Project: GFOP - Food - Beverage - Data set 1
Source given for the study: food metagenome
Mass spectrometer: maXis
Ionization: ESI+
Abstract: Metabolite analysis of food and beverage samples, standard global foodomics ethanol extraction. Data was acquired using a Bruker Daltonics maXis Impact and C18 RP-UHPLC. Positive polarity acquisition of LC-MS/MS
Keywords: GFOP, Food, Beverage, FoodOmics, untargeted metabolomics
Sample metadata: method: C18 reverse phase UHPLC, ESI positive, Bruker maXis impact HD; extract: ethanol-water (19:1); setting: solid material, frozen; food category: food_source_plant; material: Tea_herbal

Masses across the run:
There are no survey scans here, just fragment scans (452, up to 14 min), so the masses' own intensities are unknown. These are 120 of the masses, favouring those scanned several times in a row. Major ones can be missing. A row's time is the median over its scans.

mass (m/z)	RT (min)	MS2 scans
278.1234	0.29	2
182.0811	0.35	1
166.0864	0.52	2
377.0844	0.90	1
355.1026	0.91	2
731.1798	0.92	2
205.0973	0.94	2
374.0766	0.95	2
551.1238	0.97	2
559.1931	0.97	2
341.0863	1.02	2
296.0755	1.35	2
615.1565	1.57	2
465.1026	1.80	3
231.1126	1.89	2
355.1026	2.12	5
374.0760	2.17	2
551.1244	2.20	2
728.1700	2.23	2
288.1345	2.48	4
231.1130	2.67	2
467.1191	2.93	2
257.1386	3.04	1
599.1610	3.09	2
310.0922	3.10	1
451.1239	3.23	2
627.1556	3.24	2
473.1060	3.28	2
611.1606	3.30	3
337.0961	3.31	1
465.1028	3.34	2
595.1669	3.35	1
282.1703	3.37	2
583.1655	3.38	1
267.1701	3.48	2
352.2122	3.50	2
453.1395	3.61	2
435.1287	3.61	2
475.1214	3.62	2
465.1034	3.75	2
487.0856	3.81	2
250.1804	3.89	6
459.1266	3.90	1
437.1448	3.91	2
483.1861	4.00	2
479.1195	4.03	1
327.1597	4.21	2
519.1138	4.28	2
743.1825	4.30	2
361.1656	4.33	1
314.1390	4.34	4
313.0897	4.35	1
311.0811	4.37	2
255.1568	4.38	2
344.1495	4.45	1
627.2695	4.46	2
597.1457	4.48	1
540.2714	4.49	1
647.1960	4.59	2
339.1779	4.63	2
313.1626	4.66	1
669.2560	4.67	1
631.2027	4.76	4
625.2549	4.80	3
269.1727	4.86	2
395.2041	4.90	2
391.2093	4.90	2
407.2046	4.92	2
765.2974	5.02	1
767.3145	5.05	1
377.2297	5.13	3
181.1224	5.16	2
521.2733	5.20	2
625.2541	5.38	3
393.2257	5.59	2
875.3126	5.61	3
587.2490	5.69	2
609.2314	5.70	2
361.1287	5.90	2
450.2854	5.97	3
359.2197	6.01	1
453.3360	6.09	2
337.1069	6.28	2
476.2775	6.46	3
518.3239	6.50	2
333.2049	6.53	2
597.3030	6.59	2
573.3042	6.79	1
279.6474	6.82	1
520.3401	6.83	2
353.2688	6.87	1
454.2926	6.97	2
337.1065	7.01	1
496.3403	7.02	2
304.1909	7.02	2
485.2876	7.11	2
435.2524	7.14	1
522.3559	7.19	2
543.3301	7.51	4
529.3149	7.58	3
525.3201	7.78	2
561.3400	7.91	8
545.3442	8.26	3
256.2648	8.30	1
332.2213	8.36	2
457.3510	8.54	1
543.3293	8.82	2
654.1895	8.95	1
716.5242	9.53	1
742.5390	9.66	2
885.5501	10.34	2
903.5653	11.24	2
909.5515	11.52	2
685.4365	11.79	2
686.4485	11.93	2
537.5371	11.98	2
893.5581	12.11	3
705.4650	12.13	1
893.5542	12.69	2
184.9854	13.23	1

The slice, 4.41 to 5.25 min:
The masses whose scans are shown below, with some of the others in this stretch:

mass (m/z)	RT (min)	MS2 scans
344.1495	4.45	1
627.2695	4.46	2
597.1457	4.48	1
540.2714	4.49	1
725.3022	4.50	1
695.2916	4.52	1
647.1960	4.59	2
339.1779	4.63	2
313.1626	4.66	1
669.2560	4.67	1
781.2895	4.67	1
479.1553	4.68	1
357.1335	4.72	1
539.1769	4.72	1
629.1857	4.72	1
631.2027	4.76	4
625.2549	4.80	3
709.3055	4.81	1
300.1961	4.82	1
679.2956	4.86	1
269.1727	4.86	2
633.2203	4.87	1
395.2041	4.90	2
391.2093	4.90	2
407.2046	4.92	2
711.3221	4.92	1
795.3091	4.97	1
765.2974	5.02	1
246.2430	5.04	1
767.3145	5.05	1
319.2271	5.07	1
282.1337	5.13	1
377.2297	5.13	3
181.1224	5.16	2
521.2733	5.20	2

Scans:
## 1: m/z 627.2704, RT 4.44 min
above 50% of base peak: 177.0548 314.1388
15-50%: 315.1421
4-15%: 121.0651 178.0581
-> The ion is C36H39N2O8+. Likely class: Phenols.
Peaks:
314.1388: C18H20NO4+
177.0548: C10H9O3+
121.0651: C8H9O+

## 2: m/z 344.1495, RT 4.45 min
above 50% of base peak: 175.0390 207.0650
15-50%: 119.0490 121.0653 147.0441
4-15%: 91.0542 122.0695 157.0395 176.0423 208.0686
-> N-trans-Sinapoyltyramine, C19H21NO5, [M+H]+, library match (level 2). SMILES COc1cc(C=CC(=O)NCCc2ccc(O)cc2)cc(OC)c1O. Compound class: Cinnamic acids and derivatives.
Peaks:
207.0650: C11H11O4+ from *C(=O)C=Cc1cc(OC)c(O)c(OC)c1
175.0390: C10H7O3+
147.0441: C9H7O2+ coumaroyl acylium
121.0653: C8H9O+ from *CCc1ccc(O)cc1
119.0490: C8H7O+
91.0542: C7H7+ benzyl/tropylium

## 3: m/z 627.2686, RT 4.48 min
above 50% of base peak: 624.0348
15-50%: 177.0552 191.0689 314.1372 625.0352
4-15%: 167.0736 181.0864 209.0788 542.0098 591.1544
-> Best ion formula, uncertain: C36H39N2O8+. This scan alone may not settle the call. Some main peaks are unassigned, so the spectrum may be mixed.

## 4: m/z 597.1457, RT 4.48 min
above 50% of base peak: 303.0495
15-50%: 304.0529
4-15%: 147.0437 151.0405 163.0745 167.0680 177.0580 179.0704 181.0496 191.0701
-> The ion is C26H29O16+.
Chance of each structure for C26H29O16 [M]+:
Delphinidin-3-O-sambubioside, OCC1OC(Oc2cc3c(O)cc(O)cc3[o+]c2-c2cc(O)c(O)c(O)c2)C(OC2OCC(O)C(O)C2O)C(O)C1O: 10%
other: 90%
Peaks:
303.0495: C15H11O7+
191.0701: C11H11O3+
181.0496: C9H9O4+
179.0704: C10H11O3+
163.0745: C10H11O2+
147.0437: C9H7O2+

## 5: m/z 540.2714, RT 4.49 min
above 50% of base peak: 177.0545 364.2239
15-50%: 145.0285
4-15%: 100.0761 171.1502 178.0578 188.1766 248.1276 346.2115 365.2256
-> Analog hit: Diferuloyl putrescine | COc1cc(C=CC(=O)NCCCCNC(=O)C=Cc2ccc(O)c(OC)c2)ccc1O | [M+H]+ | delta +99.0684 | +C5H9NO. That gives C29H37N3O7 ([M+H]+). Suggests a valine-size residue added. The link is tentative.
Peaks:
364.2239: C19H30N3O4+
248.1276: C14H18NO3+
177.0545: C10H9O3+
145.0285: C9H5O2+

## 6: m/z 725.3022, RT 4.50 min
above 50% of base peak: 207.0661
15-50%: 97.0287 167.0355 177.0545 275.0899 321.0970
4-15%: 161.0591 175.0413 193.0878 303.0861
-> Fragments with one fitting formula: 97.0287 C5H5O2+.

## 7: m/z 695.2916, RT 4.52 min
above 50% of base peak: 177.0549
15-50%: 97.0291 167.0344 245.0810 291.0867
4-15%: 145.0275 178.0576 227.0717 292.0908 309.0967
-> Best ion formula, uncertain: C34H47O15+.
Peaks:
309.0967: C15H17O7+
291.0867: C15H15O6+
245.0810: C14H13O4+
177.0549: C10H9O3+
167.0344: C8H7O4+
97.0291: C5H5O2+

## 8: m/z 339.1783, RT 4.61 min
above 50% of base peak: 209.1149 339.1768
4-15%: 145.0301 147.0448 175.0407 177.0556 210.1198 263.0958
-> Best ion formula, uncertain: C16H28NaO6+.
Peaks:
339.1768: C16H28NaO6+ precursor
209.1149: C10H18NaO3+
177.0556: C10H9O3+
147.0448: C9H7O2+

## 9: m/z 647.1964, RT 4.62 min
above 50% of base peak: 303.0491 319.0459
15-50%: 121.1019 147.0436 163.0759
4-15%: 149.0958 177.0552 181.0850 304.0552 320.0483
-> Best ion formula, uncertain: C31H35O15+.
Peaks:
319.0459: C15H11O8+
303.0491: C15H11O7+
177.0552: C10H9O3+
163.0759: C10H11O2+
149.0958: C10H13O+
147.0436: C9H7O2+
121.1019: C9H13+

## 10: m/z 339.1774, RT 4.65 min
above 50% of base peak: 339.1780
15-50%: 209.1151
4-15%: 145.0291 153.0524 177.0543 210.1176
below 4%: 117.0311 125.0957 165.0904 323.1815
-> Best ion formula, uncertain: C16H28NaO6+.
Peaks:
339.1780: C16H28NaO6+ precursor
209.1151: C10H18NaO3+
177.0543: C10H9O3+
165.0904: C10H13O2+
153.0524: C6H10NaO3+
145.0291: C9H5O2+
125.0957: C8H13O+
117.0311: C6H6NaO+

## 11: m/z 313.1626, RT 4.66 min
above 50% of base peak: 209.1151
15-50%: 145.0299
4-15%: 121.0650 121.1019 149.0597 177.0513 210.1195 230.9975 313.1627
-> Best ion formula, uncertain: C14H26NaO6+.
Peaks:
313.1627: C14H26NaO6+ precursor
209.1151: C10H18NaO3+
149.0597: C9H9O2+
121.1019: C9H13+
121.0650: C8H9O+

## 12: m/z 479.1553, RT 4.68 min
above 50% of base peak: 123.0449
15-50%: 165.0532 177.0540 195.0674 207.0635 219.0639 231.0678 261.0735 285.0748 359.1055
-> The ion is C23H27O11+.

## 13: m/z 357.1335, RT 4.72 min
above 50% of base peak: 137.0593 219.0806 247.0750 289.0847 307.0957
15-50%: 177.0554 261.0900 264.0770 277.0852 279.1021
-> Tentatively Balanophonin, COc1cc(C2Oc3c(OC)cc(C=CC=O)cc3C2CO)ccc1O or a related isomer (C20H20O6, [M+H]+).
Chance of each structure for C20H20O6 [M+H]+:
Balanophonin, COc1cc(C2Oc3c(OC)cc(C=CC=O)cc3C2CO)ccc1O: 43%
COc1cc2c(cc1O)-c1c(OC)cc(C=CC=O)cc1C(CO)C2O: 4%
other: 53%
Peaks:
307.0957: C19H15O4+
279.1021: C18H15O3+ loss of C2H6O3
277.0852: C18H13O3+
247.0750: C17H11O2+
219.0806: C16H11O+
177.0554: C10H9O3+
137.0593: C8H9O2+

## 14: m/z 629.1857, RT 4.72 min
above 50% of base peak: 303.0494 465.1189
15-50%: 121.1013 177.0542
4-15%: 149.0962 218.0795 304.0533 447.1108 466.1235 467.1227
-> Fragments with one fitting formula: 149.0962 C10H13O+, 121.1013 C9H13+.

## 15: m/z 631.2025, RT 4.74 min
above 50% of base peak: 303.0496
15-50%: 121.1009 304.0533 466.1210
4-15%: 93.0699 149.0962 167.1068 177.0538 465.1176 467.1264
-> Tentatively Cypellogin A, CC(C)(O)C1CC=C(C(=O)OCC2OC(Oc3c(-c4ccc(O)c(O)c4)oc4cc(O)cc(O)c4c3=O)C(O)C(O)C2O)CC1 or a related isomer (C31H34O14, [M+H]+).
Peaks:
465.1176: C25H21O9+
303.0496: C15H11O7+
177.0538: C10H9O3+
167.1068: C10H15O2+
149.0962: C10H13O+
121.1009: C9H13+
93.0699: C7H9+

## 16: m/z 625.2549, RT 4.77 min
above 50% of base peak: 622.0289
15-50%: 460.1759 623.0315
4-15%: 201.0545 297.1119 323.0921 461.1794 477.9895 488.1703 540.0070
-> Best ion formula, uncertain: C36H37N2O8+. Some main peaks are unassigned, so the spectrum may be mixed.

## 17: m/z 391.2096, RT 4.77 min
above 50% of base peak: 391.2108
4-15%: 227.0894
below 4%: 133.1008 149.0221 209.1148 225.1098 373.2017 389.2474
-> Ion C20H32NaO6+, likely [M+Na]+ of C20H32O6; structure open.
Peaks:
391.2108: C20H32NaO6+ precursor
227.0894: C9H16NaO5+
225.1098: C10H18NaO4+
209.1148: C10H18NaO3+
133.1008: C10H13+

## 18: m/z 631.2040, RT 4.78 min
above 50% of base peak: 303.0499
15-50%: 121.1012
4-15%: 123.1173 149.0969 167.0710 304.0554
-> Tentatively Cypellogin A, CC(C)(O)C1CC=C(C(=O)OCC2OC(Oc3c(-c4ccc(O)c(O)c4)oc4cc(O)cc(O)c4c3=O)C(O)C(O)C2O)CC1 or a related isomer (C31H34O14, [M+H]+). Likely class: Flavonoids.
Peaks:
303.0499: C15H11O7+
167.0710: C9H11O3+
149.0969: C10H13O+
123.1173: C9H15+
121.1012: C9H13+

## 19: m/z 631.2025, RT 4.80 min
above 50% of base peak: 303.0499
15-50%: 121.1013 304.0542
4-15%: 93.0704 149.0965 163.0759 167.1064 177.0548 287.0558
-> Tentatively Cypellogin A, CC(C)(O)C1CC=C(C(=O)OCC2OC(Oc3c(-c4ccc(O)c(O)c4)oc4cc(O)cc(O)c4c3=O)C(O)C(O)C2O)CC1 or a related isomer (C31H34O14, [M+H]+). Likely class: Flavonoids.
Peaks:
303.0499: C15H11O7+
287.0558: C15H11O6+
177.0548: C10H9O3+
167.1064: C10H15O2+
163.0759: C10H11O2+
149.0965: C10H13O+
121.1013: C9H13+
93.0704: C7H9+

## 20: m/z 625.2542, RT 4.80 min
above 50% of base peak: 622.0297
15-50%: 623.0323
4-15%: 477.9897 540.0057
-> Best ion formula, uncertain: C36H37N2O8+. Some main peaks are unassigned, so the spectrum may be mixed.

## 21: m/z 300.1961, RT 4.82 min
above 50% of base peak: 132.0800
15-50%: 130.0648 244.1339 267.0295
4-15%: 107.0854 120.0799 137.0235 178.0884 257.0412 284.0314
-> Losses from the precursor: C4H8 to 244.1339. Fragments with one fitting formula: 130.0648 C9H8N+, 107.0854 C8H11+. Often a marker: 130.0648 (indole methylene); isomers are possible.

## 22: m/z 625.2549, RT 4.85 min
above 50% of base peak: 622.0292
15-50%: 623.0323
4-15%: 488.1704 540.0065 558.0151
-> Best ion formula, uncertain: C36H37N2O8+. Some main peaks are unassigned, so the spectrum may be mixed.

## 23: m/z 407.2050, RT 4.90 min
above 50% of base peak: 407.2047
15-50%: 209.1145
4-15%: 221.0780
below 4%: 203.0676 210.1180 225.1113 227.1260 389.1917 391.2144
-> Ion C20H32NaO7+, likely [M+Na]+ of C20H32O7; structure open.
Peaks:
407.2047: C20H32NaO7+ precursor
227.1260: C10H20NaO4+
221.0780: C10H14NaO4+
209.1145: C10H18NaO3+
203.0676: C10H12NaO3+

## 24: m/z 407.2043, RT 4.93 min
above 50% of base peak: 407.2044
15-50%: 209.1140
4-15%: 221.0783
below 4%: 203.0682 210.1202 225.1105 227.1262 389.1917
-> Ion C20H32NaO7+, likely [M+Na]+ of C20H32O7; structure open.

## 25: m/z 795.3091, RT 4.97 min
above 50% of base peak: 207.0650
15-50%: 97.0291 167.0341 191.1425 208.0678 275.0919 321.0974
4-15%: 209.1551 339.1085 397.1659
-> Fragments with one fitting formula: 97.0291 C5H5O2+.

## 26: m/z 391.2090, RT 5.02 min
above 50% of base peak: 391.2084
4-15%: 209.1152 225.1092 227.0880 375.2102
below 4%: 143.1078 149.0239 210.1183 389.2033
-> Best ion formula, uncertain: C20H32NaO6+. This ion alone may not settle the call.
Peaks:
225.1092: C10H18NaO4+
209.1152: C10H18NaO3+
149.0239: C8H5O3+
143.1078: C8H15O2+

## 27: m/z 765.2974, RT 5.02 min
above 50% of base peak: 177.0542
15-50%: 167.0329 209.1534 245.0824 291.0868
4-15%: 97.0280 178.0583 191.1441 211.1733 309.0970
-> Best ion formula, uncertain: C37H49O17+.
Peaks:
309.0970: C15H17O7+
291.0868: C15H15O6+
209.1534: C13H21O2+
191.1441: C13H19O+
177.0542: C10H9O3+
97.0280: C5H5O2+

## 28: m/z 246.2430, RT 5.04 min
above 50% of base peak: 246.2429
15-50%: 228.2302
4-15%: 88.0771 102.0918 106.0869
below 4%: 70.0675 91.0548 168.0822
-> The ion is C14H32NO2+. This scan alone may not settle the call.

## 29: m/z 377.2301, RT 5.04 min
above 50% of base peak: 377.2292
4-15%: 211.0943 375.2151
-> The ion is C20H34NaO5+. This ion alone may not settle the call.

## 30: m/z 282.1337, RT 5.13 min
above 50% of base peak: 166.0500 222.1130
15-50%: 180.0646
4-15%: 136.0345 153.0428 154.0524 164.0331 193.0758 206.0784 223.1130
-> Losses from the precursor: C2H4O2 to 222.1130. Tentative formulas, best first: C14H20NO5+ 0.69. If C14H20NO5+: fragment formulas: 222.1130 C12H16NO3+, 166.0500 C8H8NO3+.

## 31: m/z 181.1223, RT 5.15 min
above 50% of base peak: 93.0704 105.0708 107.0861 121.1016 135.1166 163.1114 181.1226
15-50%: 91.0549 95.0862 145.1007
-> [M+H]+ of C11H16O2, probably Dihydroactinidiolide, CC1(C)CCCC2(C)OC(=O)C=C12.
Chance of each structure for C11H16O2 [M+H]+:
Dihydroactinidiolide, CC1(C)CCCC2(C)OC(=O)C=C12: 80%
other: 20%
Peaks:
181.1226: C11H17O2+ precursor
163.1114: C11H15O+ loss of H2O
145.1007: C11H13+ loss of 2 H2O
135.1166: C10H15+ loss of CH2O2
121.1016: C9H13+ loss of C2H4O2
107.0861: C8H11+ loss of C3H6O2
105.0708: C8H9+ loss of C3H8O2
95.0862: C7H11+ loss of C4H6O2
93.0704: C7H9+ loss of C4H8O2
91.0549: C7H7+ loss of C4H10O2

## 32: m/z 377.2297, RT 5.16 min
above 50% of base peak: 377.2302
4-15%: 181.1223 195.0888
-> Ion C20H34NaO5+, likely [M+Na]+ of C20H34O5; structure open. This ion alone may not settle the call.
Peaks:
377.2302: C20H34NaO5+ precursor
181.1223: C11H17O2+

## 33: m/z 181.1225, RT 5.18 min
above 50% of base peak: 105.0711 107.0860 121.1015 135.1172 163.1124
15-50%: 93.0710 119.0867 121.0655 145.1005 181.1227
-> [M+H]+ of C11H16O2, probably Dihydroactinidiolide, CC1(C)CCCC2(C)OC(=O)C=C12. Likely class: Benzofurans.
Chance of each structure for C11H16O2 [M+H]+:
Dihydroactinidiolide, CC1(C)CCCC2(C)OC(=O)C=C12: 80%
other: 20%
Peaks:
181.1227: C11H17O2+ precursor
163.1124: C11H15O+ loss of H2O
145.1005: C11H13+ loss of 2 H2O
135.1172: C10H15+ loss of CH2O2
121.1015: C9H13+ loss of C2H4O2
121.0655: C8H9O+ loss of C3H8O
107.0860: C8H11+ loss of C3H6O2

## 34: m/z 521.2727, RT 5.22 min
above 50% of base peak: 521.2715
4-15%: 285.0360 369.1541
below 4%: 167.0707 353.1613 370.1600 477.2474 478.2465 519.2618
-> Best ion formula, uncertain: C26H42NaO9+.

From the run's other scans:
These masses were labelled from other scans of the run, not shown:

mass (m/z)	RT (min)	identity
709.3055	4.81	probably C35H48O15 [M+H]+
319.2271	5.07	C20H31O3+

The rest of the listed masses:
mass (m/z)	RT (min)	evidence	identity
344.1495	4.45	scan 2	putatively N-trans-Sinapoyltyramine, C19H21NO5 [M+H]+
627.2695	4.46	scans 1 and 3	C36H39N2O8+
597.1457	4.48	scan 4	C26H29O16+
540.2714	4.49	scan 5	probably C29H37N3O7 [M+H]+
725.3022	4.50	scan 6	not assigned
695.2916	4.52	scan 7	tentatively C34H47O15+
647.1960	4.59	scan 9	tentatively C31H35O15+
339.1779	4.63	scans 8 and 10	tentatively C16H28NaO6+
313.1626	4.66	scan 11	tentatively C14H26NaO6+
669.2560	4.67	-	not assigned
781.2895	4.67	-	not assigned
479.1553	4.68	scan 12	probably C23H27O11+
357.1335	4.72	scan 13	tentatively Balanophonin or an isomer, C20H20O6 [M+H]+
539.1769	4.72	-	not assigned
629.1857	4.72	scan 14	not assigned
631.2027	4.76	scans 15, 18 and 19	tentatively Cypellogin A or an isomer, C31H34O14 [M+H]+
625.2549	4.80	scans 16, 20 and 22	tentatively C36H37N2O8+ (the spectrum may be mixed)
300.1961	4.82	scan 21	not assigned
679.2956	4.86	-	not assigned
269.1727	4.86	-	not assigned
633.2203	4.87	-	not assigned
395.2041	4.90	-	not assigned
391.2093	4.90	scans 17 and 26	probably C20H32O6 [M+Na]+
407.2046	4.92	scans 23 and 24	probably C20H32O7 [M+Na]+
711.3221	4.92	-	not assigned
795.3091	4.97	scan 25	not assigned
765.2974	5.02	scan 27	tentatively C37H49O17+
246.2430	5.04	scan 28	probably C14H32NO2+
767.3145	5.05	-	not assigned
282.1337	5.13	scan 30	not assigned
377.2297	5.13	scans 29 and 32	probably C20H34O5 [M+Na]+
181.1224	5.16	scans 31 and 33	likely Dihydroactinidiolide, C11H16O2 [M+H]+
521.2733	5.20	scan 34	tentatively C26H42NaO9+